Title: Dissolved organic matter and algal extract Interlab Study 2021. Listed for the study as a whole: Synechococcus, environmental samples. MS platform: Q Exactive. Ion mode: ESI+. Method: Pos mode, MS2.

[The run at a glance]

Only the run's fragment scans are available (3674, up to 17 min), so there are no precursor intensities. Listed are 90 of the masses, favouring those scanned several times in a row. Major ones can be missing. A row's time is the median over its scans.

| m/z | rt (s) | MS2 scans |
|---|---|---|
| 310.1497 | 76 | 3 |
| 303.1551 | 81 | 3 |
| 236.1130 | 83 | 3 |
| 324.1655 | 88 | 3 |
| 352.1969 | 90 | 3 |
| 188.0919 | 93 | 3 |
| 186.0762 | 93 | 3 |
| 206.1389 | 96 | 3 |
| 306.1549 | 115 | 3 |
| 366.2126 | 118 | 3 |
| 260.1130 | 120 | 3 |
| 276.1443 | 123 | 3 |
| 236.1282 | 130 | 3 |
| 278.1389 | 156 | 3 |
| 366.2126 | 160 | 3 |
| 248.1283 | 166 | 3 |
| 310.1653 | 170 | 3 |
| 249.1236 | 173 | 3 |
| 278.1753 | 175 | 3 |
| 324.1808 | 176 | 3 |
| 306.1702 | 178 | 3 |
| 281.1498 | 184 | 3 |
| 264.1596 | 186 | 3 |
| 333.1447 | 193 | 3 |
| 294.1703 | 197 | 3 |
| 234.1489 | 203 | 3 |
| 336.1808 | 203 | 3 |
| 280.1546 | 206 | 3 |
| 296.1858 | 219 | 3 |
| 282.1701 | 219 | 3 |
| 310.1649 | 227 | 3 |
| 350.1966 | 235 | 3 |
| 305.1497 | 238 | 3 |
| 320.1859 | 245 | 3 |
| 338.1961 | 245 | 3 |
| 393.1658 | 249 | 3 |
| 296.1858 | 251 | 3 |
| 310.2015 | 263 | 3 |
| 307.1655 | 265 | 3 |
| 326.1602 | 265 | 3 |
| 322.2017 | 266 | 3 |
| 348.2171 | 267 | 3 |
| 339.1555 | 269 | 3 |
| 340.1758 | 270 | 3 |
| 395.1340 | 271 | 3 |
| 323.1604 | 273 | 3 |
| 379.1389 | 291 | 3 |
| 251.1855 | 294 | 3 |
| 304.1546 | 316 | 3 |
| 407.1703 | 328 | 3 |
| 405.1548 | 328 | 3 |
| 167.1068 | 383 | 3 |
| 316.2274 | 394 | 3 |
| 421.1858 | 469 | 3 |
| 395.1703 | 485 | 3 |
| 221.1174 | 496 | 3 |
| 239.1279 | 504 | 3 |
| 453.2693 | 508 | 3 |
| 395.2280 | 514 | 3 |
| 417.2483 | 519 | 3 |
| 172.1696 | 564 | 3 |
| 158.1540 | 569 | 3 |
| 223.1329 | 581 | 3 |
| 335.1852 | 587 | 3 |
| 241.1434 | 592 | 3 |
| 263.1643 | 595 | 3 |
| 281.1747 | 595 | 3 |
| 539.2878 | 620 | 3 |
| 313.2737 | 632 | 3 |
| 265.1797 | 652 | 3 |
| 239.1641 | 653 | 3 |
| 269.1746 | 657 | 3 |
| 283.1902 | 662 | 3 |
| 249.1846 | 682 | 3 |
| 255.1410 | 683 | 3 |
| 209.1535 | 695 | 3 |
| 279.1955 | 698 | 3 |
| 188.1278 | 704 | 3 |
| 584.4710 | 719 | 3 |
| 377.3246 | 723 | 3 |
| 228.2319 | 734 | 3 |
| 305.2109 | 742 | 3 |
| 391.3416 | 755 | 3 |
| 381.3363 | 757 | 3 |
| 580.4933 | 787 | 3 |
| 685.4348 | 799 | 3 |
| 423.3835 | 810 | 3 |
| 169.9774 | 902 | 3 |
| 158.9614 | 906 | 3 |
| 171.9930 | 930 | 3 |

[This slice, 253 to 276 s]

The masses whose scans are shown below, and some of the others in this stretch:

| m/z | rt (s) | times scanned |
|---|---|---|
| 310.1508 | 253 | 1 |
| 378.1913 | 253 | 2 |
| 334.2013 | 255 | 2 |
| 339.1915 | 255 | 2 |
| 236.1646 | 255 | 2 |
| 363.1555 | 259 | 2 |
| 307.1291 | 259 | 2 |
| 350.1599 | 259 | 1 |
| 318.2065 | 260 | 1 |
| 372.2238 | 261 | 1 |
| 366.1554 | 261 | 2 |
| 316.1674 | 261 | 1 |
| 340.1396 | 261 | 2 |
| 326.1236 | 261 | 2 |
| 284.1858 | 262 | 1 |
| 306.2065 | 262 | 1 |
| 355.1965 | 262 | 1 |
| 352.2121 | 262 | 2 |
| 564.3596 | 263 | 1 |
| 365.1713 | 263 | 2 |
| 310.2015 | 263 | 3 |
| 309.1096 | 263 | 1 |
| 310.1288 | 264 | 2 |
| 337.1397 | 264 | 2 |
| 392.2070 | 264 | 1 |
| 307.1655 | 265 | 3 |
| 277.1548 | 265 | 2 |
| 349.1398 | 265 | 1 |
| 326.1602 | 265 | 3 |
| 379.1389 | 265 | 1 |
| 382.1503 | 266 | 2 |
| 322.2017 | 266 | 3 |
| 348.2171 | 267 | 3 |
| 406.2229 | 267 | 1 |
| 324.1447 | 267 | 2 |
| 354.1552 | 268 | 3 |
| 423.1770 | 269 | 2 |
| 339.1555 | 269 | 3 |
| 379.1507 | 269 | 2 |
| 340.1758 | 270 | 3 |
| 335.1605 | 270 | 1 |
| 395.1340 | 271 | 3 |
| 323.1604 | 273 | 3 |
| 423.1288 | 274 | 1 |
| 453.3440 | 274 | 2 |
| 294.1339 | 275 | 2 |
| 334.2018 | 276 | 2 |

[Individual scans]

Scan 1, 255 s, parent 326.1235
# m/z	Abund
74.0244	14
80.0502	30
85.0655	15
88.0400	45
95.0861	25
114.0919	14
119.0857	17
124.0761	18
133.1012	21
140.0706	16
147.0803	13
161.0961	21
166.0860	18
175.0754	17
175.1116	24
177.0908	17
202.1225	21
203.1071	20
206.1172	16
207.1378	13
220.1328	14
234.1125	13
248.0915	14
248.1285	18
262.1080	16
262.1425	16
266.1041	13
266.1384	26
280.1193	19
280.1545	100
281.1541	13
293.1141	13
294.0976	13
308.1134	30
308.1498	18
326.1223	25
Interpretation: C15H20NO7+; most likely C15H19NO7 as [M+H]+. No structure assigned.
Peak formulas, by exact mass: 74.0244 C2H4NO2+; 80.0502 C5H6N+; 85.0655 C5H9O+; 88.0400 C3H6NO2+; 95.0861 C7H11+; 114.0919 C6H12NO+; 119.0857 C9H11+; 124.0761 C7H10NO+; 140.0706 C7H10NO2+; 147.0803 C10H11O+; 161.0961 C11H13O+; 166.0860 C9H12NO2+; 175.0754 C11H11O2+; 175.1116 C12H15O+; 177.0908 C11H13O2+; 202.1225 C13H16NO+; 203.1071 C13H15O2+; 207.1378 C13H19O2+; 234.1125 C13H16NO3+ loss of C2H4O4; 248.1285 C14H18NO3+ loss of CH2O4; 262.1080 C14H16NO4+ loss of CH2O2 + H2O; 266.1041 C13H16NO5+ loss of C2H4O2; 280.1193 C14H18NO5+ loss of CH2O2; 294.0976 C14H16NO6+ loss of CH4O; 308.1134 C15H18NO6+ loss of H2O; 326.1223 C15H20NO7+ (precursor)
Structure candidates for C15H19NO7 [M+H]+, most likely first: O=C(O)CCCC(NC(Cc1ccc(O)cc1)C(=O)O)C(=O)O, p=0.12; other, p=0.88

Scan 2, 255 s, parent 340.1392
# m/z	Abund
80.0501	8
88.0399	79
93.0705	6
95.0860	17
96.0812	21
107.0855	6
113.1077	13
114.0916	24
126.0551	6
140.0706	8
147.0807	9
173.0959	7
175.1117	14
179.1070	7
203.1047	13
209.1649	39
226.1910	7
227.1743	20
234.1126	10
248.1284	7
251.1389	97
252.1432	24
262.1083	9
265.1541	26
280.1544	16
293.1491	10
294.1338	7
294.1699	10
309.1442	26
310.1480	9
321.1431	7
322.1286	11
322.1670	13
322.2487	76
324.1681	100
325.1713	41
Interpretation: Ion formula C16H22NO7+; adduct and structure open. A better scan would help confirm this.

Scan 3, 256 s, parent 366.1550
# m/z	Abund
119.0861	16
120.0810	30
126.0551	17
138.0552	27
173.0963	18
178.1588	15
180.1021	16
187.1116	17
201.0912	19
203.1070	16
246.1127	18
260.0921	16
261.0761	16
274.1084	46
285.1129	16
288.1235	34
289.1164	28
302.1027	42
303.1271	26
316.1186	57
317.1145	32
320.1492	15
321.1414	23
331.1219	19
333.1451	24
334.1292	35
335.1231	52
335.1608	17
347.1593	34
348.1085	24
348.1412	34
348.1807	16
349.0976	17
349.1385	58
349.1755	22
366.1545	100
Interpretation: C18H24NO7+; most likely C18H23NO7 as [M+H]+. No structure assigned.
Peak formulas, by exact mass: 119.0861 C9H11+; 120.0810 C8H10N+; 126.0551 C6H8NO2+; 138.0552 C7H8NO2+; 173.0963 C12H13O+; 178.1588 C12H20N+; 180.1021 C10H14NO2+; 187.1116 C13H15O+; 201.0912 C13H13O2+; 203.1070 C13H15O2+; 246.1127 C14H16NO3+; 260.0921 C14H14NO4+; 261.0761 C14H13O5+; 274.1084 C15H16NO4+ loss of C3H8O3; 285.1129 C17H17O4+; 288.1235 C16H18NO4+ loss of C2H6O3; 289.1164 C12H19NO7+•; 302.1027 C16H16NO5+; 316.1186 C17H18NO5+; 320.1492 C17H22NO5+ loss of CH2O2; 334.1292 C17H20NO6+ loss of CH4O; 366.1545 C18H24NO7+ (precursor)

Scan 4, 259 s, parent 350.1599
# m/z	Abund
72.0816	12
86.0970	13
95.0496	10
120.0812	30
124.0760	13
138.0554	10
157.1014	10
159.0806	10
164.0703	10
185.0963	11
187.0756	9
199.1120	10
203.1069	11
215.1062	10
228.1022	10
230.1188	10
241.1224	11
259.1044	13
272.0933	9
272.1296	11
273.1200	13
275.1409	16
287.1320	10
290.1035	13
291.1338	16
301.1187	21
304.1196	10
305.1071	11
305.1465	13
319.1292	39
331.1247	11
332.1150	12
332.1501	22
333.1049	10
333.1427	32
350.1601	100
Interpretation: Ion formula probably C18H24NO6+.
Peak formulas, by exact mass: 72.0816 C4H10N+; 86.0970 C5H12N+; 95.0496 C6H7O+; 120.0812 C8H10N+; 124.0760 C7H10NO+; 138.0554 C7H8NO2+; 157.1014 C12H13+; 159.0806 C11H11O+; 164.0703 C9H10NO2+; 185.0963 C13H13O+; 187.0756 C12H11O2+; 199.1120 C14H15O+; 203.1069 C13H15O2+; 228.1022 C14H14NO2+; 230.1188 C14H16NO2+; 241.1224 C16H17O2+; 272.0933 C15H14NO4+; 272.1296 C16H18NO3+ loss of C2H6O3; 290.1035 C15H16NO5+ loss of C3H8O; 304.1196 C16H18NO5+ loss of C2H6O; 332.1501 C18H22NO5+ loss of H2O; 350.1601 C18H24NO6+ (precursor)

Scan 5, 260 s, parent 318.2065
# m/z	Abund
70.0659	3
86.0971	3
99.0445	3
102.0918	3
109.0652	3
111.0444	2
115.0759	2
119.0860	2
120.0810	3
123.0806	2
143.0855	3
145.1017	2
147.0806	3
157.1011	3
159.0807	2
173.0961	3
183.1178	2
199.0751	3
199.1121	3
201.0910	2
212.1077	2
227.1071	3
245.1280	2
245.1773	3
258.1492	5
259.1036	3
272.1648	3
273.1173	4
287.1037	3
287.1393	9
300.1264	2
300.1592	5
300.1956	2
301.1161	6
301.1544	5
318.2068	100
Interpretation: Ion formula probably C19H28NO3+.
Peak formulas, by exact mass: 99.0445 C5H7O2+; 109.0652 C7H9O+; 111.0444 C6H7O2+; 115.0759 C6H11O2+; 119.0860 C9H11+; 143.0855 C11H11+; 145.1017 C11H13+; 147.0806 C10H11O+; 157.1011 C12H13+; 159.0807 C11H11O+; 173.0961 C12H13O+; 183.1178 C14H15+; 199.1121 C14H15O+; 201.0910 C13H13O2+; 245.1773 C16H23NO+•; 258.1492 C16H20NO2+ loss of C3H8O; 272.1648 C17H22NO2+ loss of C2H6O; 300.1956 C19H26NO2+ loss of H2O; 318.2068 C19H28NO3+ (precursor)

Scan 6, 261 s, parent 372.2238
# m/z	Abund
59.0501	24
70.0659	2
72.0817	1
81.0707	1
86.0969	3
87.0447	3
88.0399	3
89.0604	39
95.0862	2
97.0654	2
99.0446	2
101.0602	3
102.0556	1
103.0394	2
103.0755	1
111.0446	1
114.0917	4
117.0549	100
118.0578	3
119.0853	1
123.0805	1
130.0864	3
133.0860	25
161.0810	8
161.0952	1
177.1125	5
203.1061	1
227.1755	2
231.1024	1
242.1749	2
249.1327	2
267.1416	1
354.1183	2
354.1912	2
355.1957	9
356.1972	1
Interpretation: Likely COC(=O)COCCOCCOCCOCCOCCOCCO (C15H30O9, [M+NH4]+). Class: Carboxylic acids and derivatives.
Peak formulas, by exact mass: 59.0501 C3H7O+; 89.0604 C4H9O2+ (*CCOCCO); 117.0549 C5H9O3+; 161.0810 C7H13O4+; 177.1125 C8H17O4+ (*CCOCCOCCOCCO)
Structure candidates for C15H30O9 [M+NH4]+, most likely first: COC(=O)COCCOCCOCCOCCOCCOCCO, p=0.71; O=C(O)CCOCCOCCOCCOCCOCCOCCO, p=0.05; other, p=0.24

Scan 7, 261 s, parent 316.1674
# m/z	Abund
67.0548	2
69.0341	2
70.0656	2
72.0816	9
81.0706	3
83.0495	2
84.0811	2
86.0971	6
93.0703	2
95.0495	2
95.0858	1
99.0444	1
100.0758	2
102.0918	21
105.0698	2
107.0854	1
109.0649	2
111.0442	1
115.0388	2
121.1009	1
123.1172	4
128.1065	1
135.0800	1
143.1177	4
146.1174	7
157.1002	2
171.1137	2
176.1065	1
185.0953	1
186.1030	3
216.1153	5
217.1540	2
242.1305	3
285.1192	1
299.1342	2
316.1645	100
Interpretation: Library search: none. No confident formula. Fragments with one fitting formula: 171.1137 C8H15N2O2+, 123.1172 C9H15+, 115.0388 C5H7O3+, 111.0442 C6H7O2+, 109.0649 C7H9O+, 107.0854 C8H11+, 105.0698 C8H9+, 102.0918 C5H12NO+, 100.0758 C5H10NO+, 99.0444 C5H7O2+, 95.0858 C7H11+, 95.0495 C6H7O+, 93.0703 C7H9+, 86.0971 C5H12N+, 84.0811 C5H10N+, 83.0495 C5H7O+, 81.0706 C6H9+, 72.0816 C4H10N+, 70.0656 C4H8N+, 69.0341 C4H5O+, 67.0548 C5H7+. Commonly read as 86.0971 (leucine or isoleucine immonium), though other structures fit.

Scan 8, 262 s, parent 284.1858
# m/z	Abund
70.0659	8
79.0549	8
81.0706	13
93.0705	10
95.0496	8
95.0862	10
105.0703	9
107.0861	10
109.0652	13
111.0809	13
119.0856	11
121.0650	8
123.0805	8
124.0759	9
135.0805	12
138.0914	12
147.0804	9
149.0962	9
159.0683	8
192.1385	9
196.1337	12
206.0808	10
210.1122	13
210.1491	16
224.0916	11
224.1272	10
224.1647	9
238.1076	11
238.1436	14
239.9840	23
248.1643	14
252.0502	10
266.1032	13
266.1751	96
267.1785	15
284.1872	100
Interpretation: Ion formula C15H26NO4+; adduct and structure open.
Peak formulas, by exact mass: 70.0659 C4H8N+; 79.0549 C6H7+; 81.0706 C6H9+; 93.0705 C7H9+; 95.0496 C6H7O+; 95.0862 C7H11+; 105.0703 C8H9+; 107.0861 C8H11+; 109.0652 C7H9O+; 111.0809 C7H11O+; 119.0856 C9H11+; 121.0650 C8H9O+; 124.0759 C7H10NO+; 135.0805 C9H11O+; 138.0914 C8H12NO+; 147.0804 C10H11O+; 149.0962 C10H13O+; 192.1385 C12H18NO+ loss of C3H8O3; 196.1337 C11H18NO2+ loss of C4H8O2; 210.1122 C11H16NO3+ loss of C4H10O; 210.1491 C12H20NO2+ loss of C3H6O2; 224.1647 C13H22NO2+ loss of C2H4O2; 238.1436 C13H20NO3+ loss of C2H6O; 248.1643 C15H22NO2+ loss of 2 H2O; 266.1751 C15H24NO3+ loss of H2O; 284.1872 C15H26NO4+ (precursor)

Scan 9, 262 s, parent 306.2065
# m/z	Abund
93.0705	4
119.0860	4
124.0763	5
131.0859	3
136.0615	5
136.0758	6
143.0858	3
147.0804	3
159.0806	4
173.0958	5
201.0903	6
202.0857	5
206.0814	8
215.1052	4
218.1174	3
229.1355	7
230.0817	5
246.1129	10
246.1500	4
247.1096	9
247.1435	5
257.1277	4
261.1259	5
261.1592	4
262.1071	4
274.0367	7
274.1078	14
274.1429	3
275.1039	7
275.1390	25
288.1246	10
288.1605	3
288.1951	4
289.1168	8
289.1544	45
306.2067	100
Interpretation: Ion formula probably C18H28NO3+. This spectrum alone may not be enough to confirm it.

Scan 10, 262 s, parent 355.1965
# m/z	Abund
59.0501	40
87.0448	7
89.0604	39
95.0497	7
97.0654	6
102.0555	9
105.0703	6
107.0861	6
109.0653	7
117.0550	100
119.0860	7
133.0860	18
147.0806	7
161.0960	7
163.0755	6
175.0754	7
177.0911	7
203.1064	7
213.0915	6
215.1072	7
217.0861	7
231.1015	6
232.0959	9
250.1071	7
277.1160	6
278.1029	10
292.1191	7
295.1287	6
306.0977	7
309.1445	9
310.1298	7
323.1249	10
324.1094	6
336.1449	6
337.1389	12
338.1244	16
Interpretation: Appears at about the same time as scan 6, and the two masses fit one molecule, C15H30O9, as [M+NH4]+ there and [M+H]+ here. So this ion is probably C15H31O9+.
Peak formulas, by exact mass: 59.0501 C3H7O+; 87.0448 C4H7O2+; 89.0604 C4H9O2+; 95.0497 C6H7O+; 97.0654 C6H9O+; 105.0703 C8H9+; 107.0861 C8H11+; 109.0653 C7H9O+; 117.0550 C5H9O3+; 119.0860 C9H11+; 147.0806 C10H11O+; 161.0960 C11H13O+; 163.0755 C10H11O2+; 175.0754 C11H11O2+; 177.0911 C11H13O2+

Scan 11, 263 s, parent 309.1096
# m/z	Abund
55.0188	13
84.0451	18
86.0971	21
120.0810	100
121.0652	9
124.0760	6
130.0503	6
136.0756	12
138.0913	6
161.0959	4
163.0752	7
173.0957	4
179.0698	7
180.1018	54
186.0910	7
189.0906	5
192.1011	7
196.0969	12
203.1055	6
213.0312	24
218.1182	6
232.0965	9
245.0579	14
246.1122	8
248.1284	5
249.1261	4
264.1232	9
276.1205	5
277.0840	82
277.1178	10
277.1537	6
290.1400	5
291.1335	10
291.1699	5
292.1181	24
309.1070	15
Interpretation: Reads as metal adduct ion.

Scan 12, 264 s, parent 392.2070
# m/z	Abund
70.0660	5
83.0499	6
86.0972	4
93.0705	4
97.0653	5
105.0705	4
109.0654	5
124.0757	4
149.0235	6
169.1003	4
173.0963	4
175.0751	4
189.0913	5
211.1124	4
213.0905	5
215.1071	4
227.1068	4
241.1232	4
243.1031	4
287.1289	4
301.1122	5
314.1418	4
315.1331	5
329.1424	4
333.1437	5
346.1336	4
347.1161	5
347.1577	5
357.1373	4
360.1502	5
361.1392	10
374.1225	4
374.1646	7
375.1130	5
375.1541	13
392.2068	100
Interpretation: Ion formula C21H30NO6+; adduct and structure open.

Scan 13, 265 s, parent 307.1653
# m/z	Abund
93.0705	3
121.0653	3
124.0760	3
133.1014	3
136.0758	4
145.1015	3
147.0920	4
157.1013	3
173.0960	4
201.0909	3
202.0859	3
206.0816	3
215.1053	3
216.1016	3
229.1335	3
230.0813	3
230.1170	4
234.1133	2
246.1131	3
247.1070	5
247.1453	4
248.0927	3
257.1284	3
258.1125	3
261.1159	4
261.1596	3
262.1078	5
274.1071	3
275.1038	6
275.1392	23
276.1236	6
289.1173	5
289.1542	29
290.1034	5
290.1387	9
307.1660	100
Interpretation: C16H23N2O4+; most likely C16H22N2O4 as [M+H]+. No structure assigned.
Peak formulas, by exact mass: 93.0705 C7H9+; 121.0653 C8H9O+; 124.0760 C7H10NO+; 136.0758 C8H10NO+; 145.1015 C11H13+; 147.0920 C9H11N2+; 157.1013 C12H13+; 173.0960 C12H13O+; 201.0909 C13H13O2+; 206.0816 C11H12NO3+; 216.1016 C13H14NO2+ loss of C3H9NO2; 229.1335 C14H17N2O+ loss of C2H6O3; 230.0813 C13H12NO3+; 234.1133 C13H16NO3+ loss of C3H7NO; 246.1131 C14H16NO3+ loss of C2H7NO; 247.1453 C14H19N2O2+ loss of C2H4O2; 248.0927 C13H14NO4+ loss of C3H9N; 257.1284 C15H17N2O2+; 258.1125 C15H16NO3+; 261.1596 C15H21N2O2+ loss of CH2O2; 262.1078 C14H16NO4+ loss of C2H7N; 275.1392 C15H19N2O3+ loss of CH4O; 276.1236 C15H18NO4+ loss of CH5N; 290.1387 C16H20NO4+ loss of NH3; 307.1660 C16H23N2O4+ (precursor)

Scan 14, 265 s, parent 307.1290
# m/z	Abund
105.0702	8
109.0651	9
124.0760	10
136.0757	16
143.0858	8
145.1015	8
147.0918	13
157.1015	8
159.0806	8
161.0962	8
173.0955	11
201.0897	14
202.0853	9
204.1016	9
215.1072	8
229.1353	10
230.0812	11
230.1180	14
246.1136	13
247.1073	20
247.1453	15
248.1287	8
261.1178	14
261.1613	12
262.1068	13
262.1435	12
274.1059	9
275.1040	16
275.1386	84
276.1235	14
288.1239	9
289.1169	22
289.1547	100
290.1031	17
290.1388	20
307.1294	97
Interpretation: Ion formula probably C15H19N2O5+. A better scan would help confirm this.

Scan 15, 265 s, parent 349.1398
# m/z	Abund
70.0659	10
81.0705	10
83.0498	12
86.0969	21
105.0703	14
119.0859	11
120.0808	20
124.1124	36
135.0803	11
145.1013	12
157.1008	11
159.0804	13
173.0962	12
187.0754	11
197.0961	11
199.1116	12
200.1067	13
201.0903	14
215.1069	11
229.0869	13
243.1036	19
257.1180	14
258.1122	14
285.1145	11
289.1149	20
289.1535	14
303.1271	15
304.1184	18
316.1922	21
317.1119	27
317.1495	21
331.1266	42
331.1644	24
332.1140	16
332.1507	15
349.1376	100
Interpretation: Reads as metal adduct ion.

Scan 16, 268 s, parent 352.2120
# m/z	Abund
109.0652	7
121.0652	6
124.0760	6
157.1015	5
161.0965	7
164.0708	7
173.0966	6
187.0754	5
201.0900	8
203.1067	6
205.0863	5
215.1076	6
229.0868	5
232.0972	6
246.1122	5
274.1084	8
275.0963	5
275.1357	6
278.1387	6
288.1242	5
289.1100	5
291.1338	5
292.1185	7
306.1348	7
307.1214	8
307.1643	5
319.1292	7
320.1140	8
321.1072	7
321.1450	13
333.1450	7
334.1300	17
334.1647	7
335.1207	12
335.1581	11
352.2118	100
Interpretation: Ion formula probably C19H30NO5+. A better scan would help confirm this.

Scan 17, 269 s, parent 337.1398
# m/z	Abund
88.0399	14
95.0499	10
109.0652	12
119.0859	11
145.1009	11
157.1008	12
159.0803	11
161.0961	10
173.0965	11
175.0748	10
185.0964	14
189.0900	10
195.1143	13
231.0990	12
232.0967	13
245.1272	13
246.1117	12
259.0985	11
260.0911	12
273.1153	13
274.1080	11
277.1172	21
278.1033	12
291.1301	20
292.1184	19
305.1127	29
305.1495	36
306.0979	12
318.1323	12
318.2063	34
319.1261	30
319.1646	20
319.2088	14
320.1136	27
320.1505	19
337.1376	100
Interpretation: Ion formula probably C16H21N2O6+.

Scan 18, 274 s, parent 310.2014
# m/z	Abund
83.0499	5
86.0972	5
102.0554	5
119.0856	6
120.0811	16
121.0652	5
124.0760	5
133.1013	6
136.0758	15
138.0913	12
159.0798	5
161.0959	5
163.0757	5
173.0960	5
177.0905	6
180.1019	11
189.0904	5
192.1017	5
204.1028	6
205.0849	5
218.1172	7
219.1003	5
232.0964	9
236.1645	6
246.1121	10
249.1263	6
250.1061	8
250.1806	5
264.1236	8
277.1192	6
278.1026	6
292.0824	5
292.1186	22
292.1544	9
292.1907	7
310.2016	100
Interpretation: Ion formula C17H28NO4+; adduct and structure open.

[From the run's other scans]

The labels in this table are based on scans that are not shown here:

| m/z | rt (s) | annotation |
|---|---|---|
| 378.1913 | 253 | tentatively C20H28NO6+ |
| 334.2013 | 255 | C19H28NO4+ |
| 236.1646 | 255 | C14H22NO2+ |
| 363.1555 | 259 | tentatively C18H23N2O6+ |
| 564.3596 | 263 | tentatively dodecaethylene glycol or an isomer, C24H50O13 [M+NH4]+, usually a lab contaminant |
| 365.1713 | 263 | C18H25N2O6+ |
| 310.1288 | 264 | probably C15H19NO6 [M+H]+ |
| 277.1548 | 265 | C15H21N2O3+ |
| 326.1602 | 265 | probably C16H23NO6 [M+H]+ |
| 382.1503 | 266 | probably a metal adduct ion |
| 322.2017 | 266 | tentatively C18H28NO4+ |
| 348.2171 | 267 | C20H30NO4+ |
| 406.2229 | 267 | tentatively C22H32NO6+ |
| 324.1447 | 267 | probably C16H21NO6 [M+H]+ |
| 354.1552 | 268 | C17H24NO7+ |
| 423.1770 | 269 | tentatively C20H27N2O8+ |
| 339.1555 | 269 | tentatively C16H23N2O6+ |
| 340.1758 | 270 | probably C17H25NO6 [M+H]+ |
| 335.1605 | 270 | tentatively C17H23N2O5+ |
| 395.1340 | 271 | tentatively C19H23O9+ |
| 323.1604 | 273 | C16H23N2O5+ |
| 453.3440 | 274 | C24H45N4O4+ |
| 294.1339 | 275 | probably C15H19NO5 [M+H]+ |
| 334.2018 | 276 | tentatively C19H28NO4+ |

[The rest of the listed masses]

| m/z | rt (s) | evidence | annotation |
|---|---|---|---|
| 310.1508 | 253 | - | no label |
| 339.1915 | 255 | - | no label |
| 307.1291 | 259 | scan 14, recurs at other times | tentatively C15H19N2O5+ (perhaps background, or a peak's tail) |
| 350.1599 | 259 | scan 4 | tentatively C18H24NO6+ |
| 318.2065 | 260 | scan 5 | tentatively C19H28NO3+ |
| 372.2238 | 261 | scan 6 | likely COC(=O)COCCOCCOCCOCCOCCOCCO, C15H30O9 [M+NH4]+, usually a lab contaminant |
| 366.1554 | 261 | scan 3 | probably C18H23NO7 [M+H]+ |
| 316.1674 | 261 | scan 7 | no label |
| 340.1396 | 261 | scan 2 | probably C16H22NO7+ |
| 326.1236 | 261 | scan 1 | probably C15H19NO7 [M+H]+ |
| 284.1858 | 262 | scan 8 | C15H26NO4+ |
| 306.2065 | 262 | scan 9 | tentatively C18H28NO3+ |
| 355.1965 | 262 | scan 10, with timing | probably [M+H]+ of the molecule that gives 372.2238 (likely COC(=O)COCCOCCOCCOCCOCCOCCO), usually a lab contaminant |
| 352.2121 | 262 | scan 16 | tentatively C19H30NO5+ |
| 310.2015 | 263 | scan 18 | probably C17H28NO4+ |
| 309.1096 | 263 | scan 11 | probably a metal adduct ion |
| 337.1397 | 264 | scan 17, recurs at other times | tentatively C16H21N2O6+ (perhaps background, or a peak's tail) |
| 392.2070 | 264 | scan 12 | probably C21H30NO6+ |
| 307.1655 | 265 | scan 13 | probably C16H22N2O4 [M+H]+ |
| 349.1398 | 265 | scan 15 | probably a metal adduct ion |
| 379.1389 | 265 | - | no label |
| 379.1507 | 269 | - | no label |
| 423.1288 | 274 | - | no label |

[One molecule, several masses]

- At 261 s, 2 masses probably come from one molecule, likely COC(=O)COCCOCCOCCOCCOCCOCCO (C15H30O9), usually a lab contaminant: 372.2238 [M+NH4]+ and 355.1965 [M+H]+.